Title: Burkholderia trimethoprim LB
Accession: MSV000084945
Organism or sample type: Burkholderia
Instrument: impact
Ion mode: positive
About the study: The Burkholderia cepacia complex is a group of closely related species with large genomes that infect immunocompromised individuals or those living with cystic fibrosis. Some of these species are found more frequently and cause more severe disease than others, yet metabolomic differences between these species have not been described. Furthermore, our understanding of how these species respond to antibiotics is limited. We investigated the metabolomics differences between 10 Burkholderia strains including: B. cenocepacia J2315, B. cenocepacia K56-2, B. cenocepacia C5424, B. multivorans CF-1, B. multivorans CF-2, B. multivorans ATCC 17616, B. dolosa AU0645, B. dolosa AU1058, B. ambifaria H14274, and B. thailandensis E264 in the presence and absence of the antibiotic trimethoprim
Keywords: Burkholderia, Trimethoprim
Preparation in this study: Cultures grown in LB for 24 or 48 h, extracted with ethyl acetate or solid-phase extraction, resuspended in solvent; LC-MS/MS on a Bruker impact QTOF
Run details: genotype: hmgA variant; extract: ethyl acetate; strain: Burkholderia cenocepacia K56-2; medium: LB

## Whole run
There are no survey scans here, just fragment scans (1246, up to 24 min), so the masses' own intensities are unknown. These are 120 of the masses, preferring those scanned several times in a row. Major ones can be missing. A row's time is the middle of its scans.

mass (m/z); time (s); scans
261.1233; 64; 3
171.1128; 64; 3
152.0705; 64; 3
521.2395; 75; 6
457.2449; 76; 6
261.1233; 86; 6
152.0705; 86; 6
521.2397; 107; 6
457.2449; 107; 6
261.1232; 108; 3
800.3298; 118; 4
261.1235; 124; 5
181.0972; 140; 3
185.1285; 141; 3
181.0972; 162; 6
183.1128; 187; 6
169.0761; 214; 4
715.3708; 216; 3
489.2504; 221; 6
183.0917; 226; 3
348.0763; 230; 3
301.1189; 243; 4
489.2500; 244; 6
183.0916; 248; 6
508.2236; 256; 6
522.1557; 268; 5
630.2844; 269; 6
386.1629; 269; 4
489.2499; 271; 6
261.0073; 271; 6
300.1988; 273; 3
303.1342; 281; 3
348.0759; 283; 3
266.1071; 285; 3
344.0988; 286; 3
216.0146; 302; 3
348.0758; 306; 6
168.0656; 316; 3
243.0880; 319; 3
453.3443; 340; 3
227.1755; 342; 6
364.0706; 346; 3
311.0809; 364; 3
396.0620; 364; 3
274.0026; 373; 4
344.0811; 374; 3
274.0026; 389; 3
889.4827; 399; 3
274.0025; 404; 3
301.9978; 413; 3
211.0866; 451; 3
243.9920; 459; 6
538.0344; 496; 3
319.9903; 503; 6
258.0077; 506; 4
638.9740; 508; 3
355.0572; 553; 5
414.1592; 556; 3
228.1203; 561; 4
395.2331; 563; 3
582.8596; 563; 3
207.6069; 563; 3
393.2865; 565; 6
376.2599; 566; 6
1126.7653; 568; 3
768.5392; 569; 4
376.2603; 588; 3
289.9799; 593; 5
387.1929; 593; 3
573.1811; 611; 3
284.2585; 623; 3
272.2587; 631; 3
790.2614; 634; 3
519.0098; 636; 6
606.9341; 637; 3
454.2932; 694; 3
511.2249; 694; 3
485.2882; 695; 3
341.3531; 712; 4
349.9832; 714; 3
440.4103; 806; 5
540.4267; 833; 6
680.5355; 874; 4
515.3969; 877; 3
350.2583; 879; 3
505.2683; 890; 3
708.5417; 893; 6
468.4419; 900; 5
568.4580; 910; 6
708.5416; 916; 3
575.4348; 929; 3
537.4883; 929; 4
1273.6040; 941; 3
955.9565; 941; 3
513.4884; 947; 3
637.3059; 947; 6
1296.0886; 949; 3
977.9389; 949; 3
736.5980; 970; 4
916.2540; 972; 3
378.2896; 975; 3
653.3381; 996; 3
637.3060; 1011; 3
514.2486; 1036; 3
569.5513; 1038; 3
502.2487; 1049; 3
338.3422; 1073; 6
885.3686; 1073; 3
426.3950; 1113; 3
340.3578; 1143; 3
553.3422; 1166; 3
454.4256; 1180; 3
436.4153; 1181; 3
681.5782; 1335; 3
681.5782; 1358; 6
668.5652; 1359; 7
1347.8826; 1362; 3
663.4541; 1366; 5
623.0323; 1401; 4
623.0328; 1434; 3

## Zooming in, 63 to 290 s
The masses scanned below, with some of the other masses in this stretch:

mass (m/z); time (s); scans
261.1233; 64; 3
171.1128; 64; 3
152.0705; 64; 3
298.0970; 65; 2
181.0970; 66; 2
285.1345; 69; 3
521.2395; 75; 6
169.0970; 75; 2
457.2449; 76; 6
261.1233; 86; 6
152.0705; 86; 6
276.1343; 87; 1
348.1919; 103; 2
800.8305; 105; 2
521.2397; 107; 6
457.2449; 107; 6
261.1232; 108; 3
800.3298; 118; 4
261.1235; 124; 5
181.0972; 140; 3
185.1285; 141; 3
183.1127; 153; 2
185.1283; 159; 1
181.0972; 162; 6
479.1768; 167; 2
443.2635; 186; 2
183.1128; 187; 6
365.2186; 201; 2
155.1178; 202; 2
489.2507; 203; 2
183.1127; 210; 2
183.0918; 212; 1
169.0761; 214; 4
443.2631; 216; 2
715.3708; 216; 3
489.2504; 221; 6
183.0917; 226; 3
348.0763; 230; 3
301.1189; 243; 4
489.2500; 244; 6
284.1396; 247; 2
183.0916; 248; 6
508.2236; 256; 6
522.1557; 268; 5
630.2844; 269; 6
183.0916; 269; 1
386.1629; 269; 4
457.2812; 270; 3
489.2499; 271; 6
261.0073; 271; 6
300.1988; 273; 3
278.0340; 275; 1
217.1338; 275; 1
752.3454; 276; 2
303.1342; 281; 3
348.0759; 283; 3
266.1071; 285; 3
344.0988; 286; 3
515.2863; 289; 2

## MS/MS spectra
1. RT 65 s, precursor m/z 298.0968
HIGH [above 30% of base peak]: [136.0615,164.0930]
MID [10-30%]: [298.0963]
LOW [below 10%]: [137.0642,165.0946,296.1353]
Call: Likely 5'-methylthioadenosine, CSCC1OC(n2cnc3c(N)ncnc32)C(O)C1O (C11H15N5O3S, [M+H]+). Likely class: 5'-deoxyribonucleosides.
Peak assignments: 298.0963 C11H16N5O3S+ (precursor); 164.0930 C7H10N5+; 136.0615 C5H6N5+ protonated adenine
Ranked candidates for C11H15N5O3S [M+H]+: 5'-methylthioadenosine, CSCC1OC(n2cnc3c(N)ncnc32)C(O)C1O, p=90%; something else, p=10%

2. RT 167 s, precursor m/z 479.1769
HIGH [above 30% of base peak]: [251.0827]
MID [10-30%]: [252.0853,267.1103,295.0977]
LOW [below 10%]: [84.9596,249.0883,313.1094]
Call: Ion formula probably C20H32N4NaO4S2+. This scan alone may not settle the call.
Peak assignments: 313.1094 C14H18N4NaOS+; 267.1103 C14H16N2NaO2+

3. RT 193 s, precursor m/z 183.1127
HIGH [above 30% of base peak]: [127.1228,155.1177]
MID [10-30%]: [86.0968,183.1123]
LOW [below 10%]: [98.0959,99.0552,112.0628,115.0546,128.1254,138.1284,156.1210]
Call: Ion C9H15N2O2+, likely [M+H]+ of C9H14N2O2; structure open.
Peak assignments: 183.1123 C9H15N2O2+ (precursor); 155.1177 C8H15N2O+; 127.1228 C7H15N2+; 99.0552 C4H7N2O+; 98.0959 C6H12N+; 86.0968 C5H12N+
Ranked candidates for C9H14N2O2 [M+H]+: Cyclo(dehydroala-Leu), C=C1NC(=O)C(CC(C)C)NC1=O, p=25%; Brevibactin B, CC=C1NC(=O)C(C(C)C)NC1=O, p=4%; something else, p=71%

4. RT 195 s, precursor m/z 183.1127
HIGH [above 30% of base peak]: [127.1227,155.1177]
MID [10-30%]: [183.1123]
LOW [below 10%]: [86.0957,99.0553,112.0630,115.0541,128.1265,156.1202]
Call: Ion C9H15N2O2+, likely [M+H]+ of C9H14N2O2; structure open.
Peak assignments: 183.1123 C9H15N2O2+ (precursor); 155.1177 C8H15N2O+; 127.1227 C7H15N2+; 99.0553 C4H7N2O+; 86.0957 C5H12N+
Ranked candidates for C9H14N2O2 [M+H]+: Cyclo(dehydroala-Leu), C=C1NC(=O)C(CC(C)C)NC1=O, p=25%; Brevibactin B, CC=C1NC(=O)C(C(C)C)NC1=O, p=4%; something else, p=71%

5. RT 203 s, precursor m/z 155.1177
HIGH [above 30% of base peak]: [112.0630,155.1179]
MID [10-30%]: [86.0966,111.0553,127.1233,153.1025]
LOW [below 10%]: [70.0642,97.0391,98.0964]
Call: Ion C8H15N2O+, likely [M+H]+ of C8H14N2O; structure open.
Peak assignments: 155.1179 C8H15N2O+ (precursor); 127.1233 C7H15N2+; 111.0553 C5H7N2O+; 98.0964 C6H12N+; 97.0391 C4H5N2O+; 86.0966 C5H12N+; 70.0642 C4H8N+
Ranked candidates for C8H14N2O [M+H]+: 2-butyl-1-methylimidazol-4-ol, CCCCc1nc(O)cn1C, p=35%; 1-methyl-2-(2-methylpropyl)imidazol-4-ol, CC(C)Cc1nc(O)cn1C, p=13%; 5-butyl-2-methyl-1H-imidazol-4-ol, CCCCc1[nH]c(C)nc1O, p=5%; something else, p=47%

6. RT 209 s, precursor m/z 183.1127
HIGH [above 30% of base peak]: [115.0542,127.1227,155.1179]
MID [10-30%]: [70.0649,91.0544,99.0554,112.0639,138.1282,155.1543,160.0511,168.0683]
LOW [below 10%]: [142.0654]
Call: Ion formula probably C9H15N2O2+.
Peak assignments: 155.1179 C8H15N2O+; 127.1227 C7H15N2+; 99.0554 C4H7N2O+; 91.0544 C7H7+; 70.0649 C4H8N+
Ranked candidates for C9H14N2O2 [M+H]+: Cyclo(dehydroala-Leu), C=C1NC(=O)C(CC(C)C)NC1=O, p=7%; CCC1NC(=O)C2CCCN2C1=O (in silico), p=3%; something else, p=90%

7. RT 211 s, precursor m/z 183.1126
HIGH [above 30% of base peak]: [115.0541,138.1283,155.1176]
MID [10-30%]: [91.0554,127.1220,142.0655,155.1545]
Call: Ion formula probably C9H15N2O2+.

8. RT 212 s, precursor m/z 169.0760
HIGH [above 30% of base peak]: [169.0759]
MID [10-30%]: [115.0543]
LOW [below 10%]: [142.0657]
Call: [M+H]+ of C11H8N2; best candidate, uncertain: Norharman, c1ccc2c(c1)[nH]c1cnccc12. Likely class: Indoles and derivatives.
Peak assignments: 169.0759 C11H9N2+ (precursor); 142.0657 C10H8N+; 115.0543 C9H7+
Ranked candidates for C11H8N2 [M+H]+: Norharman, c1ccc2c(c1)[nH]c1cnccc12, p=54%; 5-Carboline, c1ccc2c(c1)[nH]c1ccncc12, p=4%; something else, p=42%

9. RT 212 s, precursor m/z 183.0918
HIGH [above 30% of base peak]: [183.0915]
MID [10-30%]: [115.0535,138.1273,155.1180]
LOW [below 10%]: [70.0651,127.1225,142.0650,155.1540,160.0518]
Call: The ion is C12H11N2+. This scan alone may not settle the call.

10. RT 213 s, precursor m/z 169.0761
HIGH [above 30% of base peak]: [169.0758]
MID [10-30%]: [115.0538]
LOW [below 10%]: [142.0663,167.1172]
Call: [M+H]+ of C11H8N2; best candidate, uncertain: Norharman, c1ccc2c(c1)[nH]c1cnccc12. Likely class: Indoles and derivatives.
Peak assignments: 169.0758 C11H9N2+ (precursor); 115.0538 C9H7+
Ranked candidates for C11H8N2 [M+H]+: Norharman, c1ccc2c(c1)[nH]c1cnccc12, p=55%; 5-Carboline, c1ccc2c(c1)[nH]c1ccncc12, p=4%; something else, p=41%

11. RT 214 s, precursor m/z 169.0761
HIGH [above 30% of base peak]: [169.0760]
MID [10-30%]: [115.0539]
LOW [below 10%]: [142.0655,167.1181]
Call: [M+H]+ of C11H8N2; best candidate, uncertain: Norharman, c1ccc2c(c1)[nH]c1cnccc12. Likely class: Indoles and derivatives.
Peak assignments: 169.0760 C11H9N2+ (precursor); 142.0655 C10H8N+; 115.0539 C9H7+
Ranked candidates for C11H8N2 [M+H]+: Norharman, c1ccc2c(c1)[nH]c1cnccc12, p=55%; 5-Carboline, c1ccc2c(c1)[nH]c1ccncc12, p=4%; something else, p=41%

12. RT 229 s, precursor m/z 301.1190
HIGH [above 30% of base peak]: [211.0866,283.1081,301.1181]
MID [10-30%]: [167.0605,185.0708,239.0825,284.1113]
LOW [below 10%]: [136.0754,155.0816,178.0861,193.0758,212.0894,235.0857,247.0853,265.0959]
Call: [M+H]+ of C16H16N2O4; best candidate, uncertain: 3,4,5-trihydroxy-1-(9H-pyrido[3,4-b]indol-1-yl)pentan-1-one, O=C(CC(O)C(O)CO)c1nccc2c1[nH]c1ccccc12.
Peak assignments: 301.1181 C16H17N2O4+ (precursor); 283.1081 C16H15N2O3+; 265.0959 C16H13N2O2+; 235.0857 C15H11N2O+; 211.0866 C13H11N2O+; 193.0758 C13H9N2+; 185.0708 C11H9N2O+; 178.0861 C10H12NO2+; 167.0605 C11H7N2+; 155.0816 C7H11N2O2+; 136.0754 C8H10NO+
Ranked candidates for C16H16N2O4 [M+H]+: 3,4,5-trihydroxy-1-(9H-pyrido[3,4-b]indol-1-yl)pentan-1-one, O=C(CC(O)C(O)CO)c1nccc2c1[nH]c1ccccc12, p=53%; 3,4,5-trihydroxy-2-(9H-pyrido[3,4-b]indol-1-yl)pentanal, O=CC(c1nccc2c1[nH]c1ccccc12)C(O)C(O)CO, p=4%; something else, p=43%

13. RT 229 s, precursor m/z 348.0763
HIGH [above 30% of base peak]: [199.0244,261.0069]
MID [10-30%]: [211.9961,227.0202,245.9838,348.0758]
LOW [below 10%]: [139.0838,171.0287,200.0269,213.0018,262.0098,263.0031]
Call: Ion formula probably C14H22NO3S3+.
Peak assignments: 348.0758 C14H22NO3S3+ (precursor); 261.0069 C10H13O2S3+; 245.9838 C9H10O2S3+•; 227.0202 C10H11O2S2+; 211.9961 C9H8O2S2+•; 199.0244 C9H11OS2+; 171.0287 C8H11S2+

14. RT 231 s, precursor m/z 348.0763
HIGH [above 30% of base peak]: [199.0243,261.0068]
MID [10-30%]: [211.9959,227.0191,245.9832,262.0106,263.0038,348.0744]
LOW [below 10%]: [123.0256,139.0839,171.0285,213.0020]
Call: Ion formula probably C14H22NO3S3+.
Peak assignments: 348.0744 C14H22NO3S3+ (precursor); 261.0068 C10H13O2S3+; 245.9832 C9H10O2S3+•; 227.0191 C10H11O2S2+; 211.9959 C9H8O2S2+•; 199.0243 C9H11OS2+; 171.0285 C8H11S2+; 123.0256 C7H7S+

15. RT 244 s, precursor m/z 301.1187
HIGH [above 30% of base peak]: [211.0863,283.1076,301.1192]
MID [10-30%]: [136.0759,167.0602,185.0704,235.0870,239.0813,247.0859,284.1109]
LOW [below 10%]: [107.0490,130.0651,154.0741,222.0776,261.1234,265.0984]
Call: [M+H]+ of C16H16N2O4; best candidate, uncertain: 3,4,5-trihydroxy-1-(9H-pyrido[3,4-b]indol-1-yl)pentan-1-one, O=C(CC(O)C(O)CO)c1nccc2c1[nH]c1ccccc12.
Peak assignments: 301.1192 C16H17N2O4+ (precursor); 283.1076 C16H15N2O3+; 247.0859 C16H11N2O+; 239.0813 C14H11N2O2+; 235.0870 C15H11N2O+; 211.0863 C13H11N2O+; 185.0704 C11H9N2O+; 167.0602 C11H7N2+; 136.0759 C8H10NO+; 130.0651 C9H8N+; 107.0490 C7H7O+
Ranked candidates for C16H16N2O4 [M+H]+: 3,4,5-trihydroxy-1-(9H-pyrido[3,4-b]indol-1-yl)pentan-1-one, O=C(CC(O)C(O)CO)c1nccc2c1[nH]c1ccccc12, p=53%; 3,4,5-trihydroxy-2-(9H-pyrido[3,4-b]indol-1-yl)pentanal, O=CC(c1nccc2c1[nH]c1ccccc12)C(O)C(O)CO, p=4%; something else, p=43%

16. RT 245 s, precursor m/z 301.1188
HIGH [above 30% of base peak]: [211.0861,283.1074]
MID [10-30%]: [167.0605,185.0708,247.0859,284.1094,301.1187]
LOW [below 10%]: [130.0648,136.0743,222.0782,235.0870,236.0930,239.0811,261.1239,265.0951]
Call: [M+H]+ of C16H16N2O4; best candidate, uncertain: 3,4,5-trihydroxy-1-(9H-pyrido[3,4-b]indol-1-yl)pentan-1-one, O=C(CC(O)C(O)CO)c1nccc2c1[nH]c1ccccc12.
Peak assignments: 301.1187 C16H17N2O4+ (precursor); 283.1074 C16H15N2O3+; 247.0859 C16H11N2O+; 239.0811 C14H11N2O2+; 235.0870 C15H11N2O+; 211.0861 C13H11N2O+; 185.0708 C11H9N2O+; 167.0605 C11H7N2+; 130.0648 C9H8N+
Ranked candidates for C16H16N2O4 [M+H]+: 3,4,5-trihydroxy-1-(9H-pyrido[3,4-b]indol-1-yl)pentan-1-one, O=C(CC(O)C(O)CO)c1nccc2c1[nH]c1ccccc12, p=54%; 3,4,5-trihydroxy-2-(9H-pyrido[3,4-b]indol-1-yl)pentanal, O=CC(c1nccc2c1[nH]c1ccccc12)C(O)C(O)CO, p=4%; something else, p=42%

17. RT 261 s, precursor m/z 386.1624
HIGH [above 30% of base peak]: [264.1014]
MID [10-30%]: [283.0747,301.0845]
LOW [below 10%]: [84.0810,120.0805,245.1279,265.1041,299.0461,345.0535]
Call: Fragments with one fitting formula: 120.0805 C8H10N+, 84.0810 C5H10N+. Ranked ion formulas (unconfirmed): C21H25ClN3O2+ 0.12.

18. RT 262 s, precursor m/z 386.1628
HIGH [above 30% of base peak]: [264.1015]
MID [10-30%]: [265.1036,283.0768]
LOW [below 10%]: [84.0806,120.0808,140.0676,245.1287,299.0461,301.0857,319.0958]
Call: Fragments with one fitting formula: 120.0808 C8H10N+, 84.0806 C5H10N+.

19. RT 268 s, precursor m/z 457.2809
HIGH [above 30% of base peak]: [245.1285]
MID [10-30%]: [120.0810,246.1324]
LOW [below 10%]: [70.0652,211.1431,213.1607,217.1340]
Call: Ion formula probably C25H37N4O4+. This ion alone may not settle the call.
Peak assignments: 245.1285 C14H17N2O2+; 217.1340 C13H17N2O+; 211.1431 C11H19N2O2+; 120.0810 C8H10N+; 70.0652 C4H8N+

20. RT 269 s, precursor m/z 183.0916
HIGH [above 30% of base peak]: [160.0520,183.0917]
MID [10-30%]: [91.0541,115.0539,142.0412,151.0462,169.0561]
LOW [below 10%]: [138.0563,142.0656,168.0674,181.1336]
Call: Likely Harman, Cc1nccc2c1[nH]c1ccccc12 (C12H10N2, [M+H]+).

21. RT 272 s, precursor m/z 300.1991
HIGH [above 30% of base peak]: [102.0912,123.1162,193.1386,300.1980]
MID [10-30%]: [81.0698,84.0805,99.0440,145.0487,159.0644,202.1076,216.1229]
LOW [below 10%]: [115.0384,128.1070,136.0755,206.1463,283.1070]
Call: Fragments with one fitting formula: 128.1070 C7H14NO+, 123.1162 C9H15+, 102.0912 C5H12NO+, 99.0440 C5H7O2+, 84.0805 C5H10N+, 81.0698 C6H9+.

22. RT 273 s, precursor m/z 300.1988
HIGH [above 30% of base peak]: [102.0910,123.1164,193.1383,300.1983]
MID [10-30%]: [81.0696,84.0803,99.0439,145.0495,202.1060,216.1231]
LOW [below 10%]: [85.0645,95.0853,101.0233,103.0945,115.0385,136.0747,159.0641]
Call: Fragments with one fitting formula: 123.1164 C9H15+, 102.0910 C5H12NO+, 99.0439 C5H7O2+, 84.0803 C5H10N+, 81.0696 C6H9+.

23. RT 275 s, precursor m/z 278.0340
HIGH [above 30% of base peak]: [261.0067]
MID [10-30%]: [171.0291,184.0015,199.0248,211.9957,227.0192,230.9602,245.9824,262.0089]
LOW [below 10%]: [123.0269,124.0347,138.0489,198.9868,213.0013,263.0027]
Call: The ion is C10H16NO2S3+. This ion alone may not settle the call.
Peak assignments: 261.0067 C10H13O2S3+; 227.0192 C10H11O2S2+; 199.0248 C9H11OS2+; 184.0015 C8H8OS2+•; 171.0291 C8H11S2+; 123.0269 C7H7S+

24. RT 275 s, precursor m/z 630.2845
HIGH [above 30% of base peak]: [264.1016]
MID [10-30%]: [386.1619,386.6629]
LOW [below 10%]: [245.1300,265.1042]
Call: Ranked ion formulas (unconfirmed): C32H44N3O8S+ 0.10.

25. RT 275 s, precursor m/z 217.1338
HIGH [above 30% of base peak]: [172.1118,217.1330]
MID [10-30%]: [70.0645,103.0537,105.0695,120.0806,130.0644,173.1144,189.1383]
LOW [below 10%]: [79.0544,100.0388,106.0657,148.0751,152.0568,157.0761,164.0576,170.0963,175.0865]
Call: The ion is C13H17N2O+. Possibly formed in the source.
Peak assignments: 217.1330 C13H17N2O+ (precursor); 189.1383 C12H17N2+; 175.0865 C10H11N2O+; 172.1118 C12H14N+; 170.0963 C12H12N+; 157.0761 C10H9N2+; 148.0751 C9H10NO+; 130.0644 C9H8N+; 120.0806 C8H10N+; 106.0657 C7H8N+; 105.0695 C8H9+; 103.0537 C8H7+; 79.0544 C6H7+; 70.0645 C4H8N+

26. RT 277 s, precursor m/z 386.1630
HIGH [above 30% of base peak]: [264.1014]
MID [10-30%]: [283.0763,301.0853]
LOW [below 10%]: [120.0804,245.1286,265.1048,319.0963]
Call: Ion formula probably C22H20N5O2+. Possibly formed in the source.
Peak assignments: 264.1014 C17H14NO2+; 120.0804 C8H10N+

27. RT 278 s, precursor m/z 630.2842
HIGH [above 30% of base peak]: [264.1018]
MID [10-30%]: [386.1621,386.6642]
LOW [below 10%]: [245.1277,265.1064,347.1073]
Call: Ranked ion formulas (unconfirmed): C32H44N3O8S+ 0.14.

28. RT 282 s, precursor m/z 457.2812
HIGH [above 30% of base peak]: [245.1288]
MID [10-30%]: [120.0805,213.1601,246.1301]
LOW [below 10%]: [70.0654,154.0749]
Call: Ion formula probably C25H37N4O4+. This ion alone may not settle the call.
Peak assignments: 245.1288 C14H17N2O2+; 213.1601 C11H21N2O2+; 120.0805 C8H10N+; 70.0654 C4H8N+

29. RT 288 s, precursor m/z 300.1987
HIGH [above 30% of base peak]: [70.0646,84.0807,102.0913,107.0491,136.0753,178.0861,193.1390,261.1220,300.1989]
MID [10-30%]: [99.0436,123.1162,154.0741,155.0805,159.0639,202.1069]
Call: Fragments with one fitting formula: 123.1162 C9H15+, 102.0913 C5H12NO+, 99.0436 C5H7O2+, 84.0807 C5H10N+, 70.0646 C4H8N+.

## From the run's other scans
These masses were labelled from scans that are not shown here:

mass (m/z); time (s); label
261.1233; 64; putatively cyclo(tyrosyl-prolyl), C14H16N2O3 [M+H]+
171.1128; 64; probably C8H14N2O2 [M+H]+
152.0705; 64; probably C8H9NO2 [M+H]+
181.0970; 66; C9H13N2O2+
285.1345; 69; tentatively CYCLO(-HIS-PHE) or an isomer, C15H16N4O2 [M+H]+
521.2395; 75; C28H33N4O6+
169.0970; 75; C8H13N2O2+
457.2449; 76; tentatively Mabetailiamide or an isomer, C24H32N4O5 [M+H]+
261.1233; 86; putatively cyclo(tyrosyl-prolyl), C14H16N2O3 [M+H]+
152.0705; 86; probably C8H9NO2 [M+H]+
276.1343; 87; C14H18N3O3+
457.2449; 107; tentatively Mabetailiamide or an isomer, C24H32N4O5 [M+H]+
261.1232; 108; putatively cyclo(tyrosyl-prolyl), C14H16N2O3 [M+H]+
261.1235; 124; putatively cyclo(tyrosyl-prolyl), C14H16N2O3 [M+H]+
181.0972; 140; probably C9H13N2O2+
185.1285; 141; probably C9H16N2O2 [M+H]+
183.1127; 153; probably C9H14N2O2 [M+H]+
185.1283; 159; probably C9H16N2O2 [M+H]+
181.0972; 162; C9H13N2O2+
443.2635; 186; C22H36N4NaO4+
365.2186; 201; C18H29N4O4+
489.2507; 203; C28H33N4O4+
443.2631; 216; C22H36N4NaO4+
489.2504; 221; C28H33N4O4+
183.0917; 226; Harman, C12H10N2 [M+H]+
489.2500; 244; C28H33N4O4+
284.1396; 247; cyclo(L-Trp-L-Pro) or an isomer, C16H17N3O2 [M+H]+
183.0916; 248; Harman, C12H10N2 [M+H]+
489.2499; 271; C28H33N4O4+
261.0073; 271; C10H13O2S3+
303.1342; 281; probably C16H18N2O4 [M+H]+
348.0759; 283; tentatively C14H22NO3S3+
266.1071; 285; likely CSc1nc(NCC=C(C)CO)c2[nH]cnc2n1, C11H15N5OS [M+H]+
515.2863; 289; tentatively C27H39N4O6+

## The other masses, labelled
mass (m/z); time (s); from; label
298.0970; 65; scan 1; likely 5'-methylthioadenosine, C11H15N5O3S [M+H]+
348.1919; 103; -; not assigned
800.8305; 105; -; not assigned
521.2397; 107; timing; probably [2M+H]+ of the molecule that gives 261.1232 (putatively cyclo(tyrosyl-prolyl))
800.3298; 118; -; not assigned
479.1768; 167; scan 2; tentatively C20H32N4NaO4S2+
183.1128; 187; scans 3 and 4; probably C9H14N2O2 [M+H]+
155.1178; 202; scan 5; probably C8H14N2O [M+H]+
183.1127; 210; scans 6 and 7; tentatively C9H15N2O2+
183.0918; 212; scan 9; probably C12H11N2+
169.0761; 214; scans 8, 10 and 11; tentatively Norharman, C11H8N2 [M+H]+
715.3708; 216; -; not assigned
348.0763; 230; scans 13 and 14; tentatively C14H22NO3S3+
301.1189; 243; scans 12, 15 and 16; tentatively 3,4,5-trihydroxy-1-(9H-pyrido[3,4-b]indol-1-yl)pentan-1-one, C16H16N2O4 [M+H]+
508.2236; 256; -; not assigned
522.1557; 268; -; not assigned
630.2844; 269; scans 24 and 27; not assigned
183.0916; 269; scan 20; likely Harman, C12H10N2 [M+H]+
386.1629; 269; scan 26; tentatively C22H20N5O2+
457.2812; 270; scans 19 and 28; tentatively C25H37N4O4+
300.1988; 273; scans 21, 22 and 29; not assigned
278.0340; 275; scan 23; probably C10H16NO2S3+
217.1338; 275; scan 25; C13H17N2O+
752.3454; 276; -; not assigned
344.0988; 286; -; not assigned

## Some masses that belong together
- At 108 s, 2 masses probably come from one molecule, putatively cyclo(tyrosyl-prolyl) (C14H16N2O3): 261.1232 [M+H]+ and 521.2397 [2M+H]+.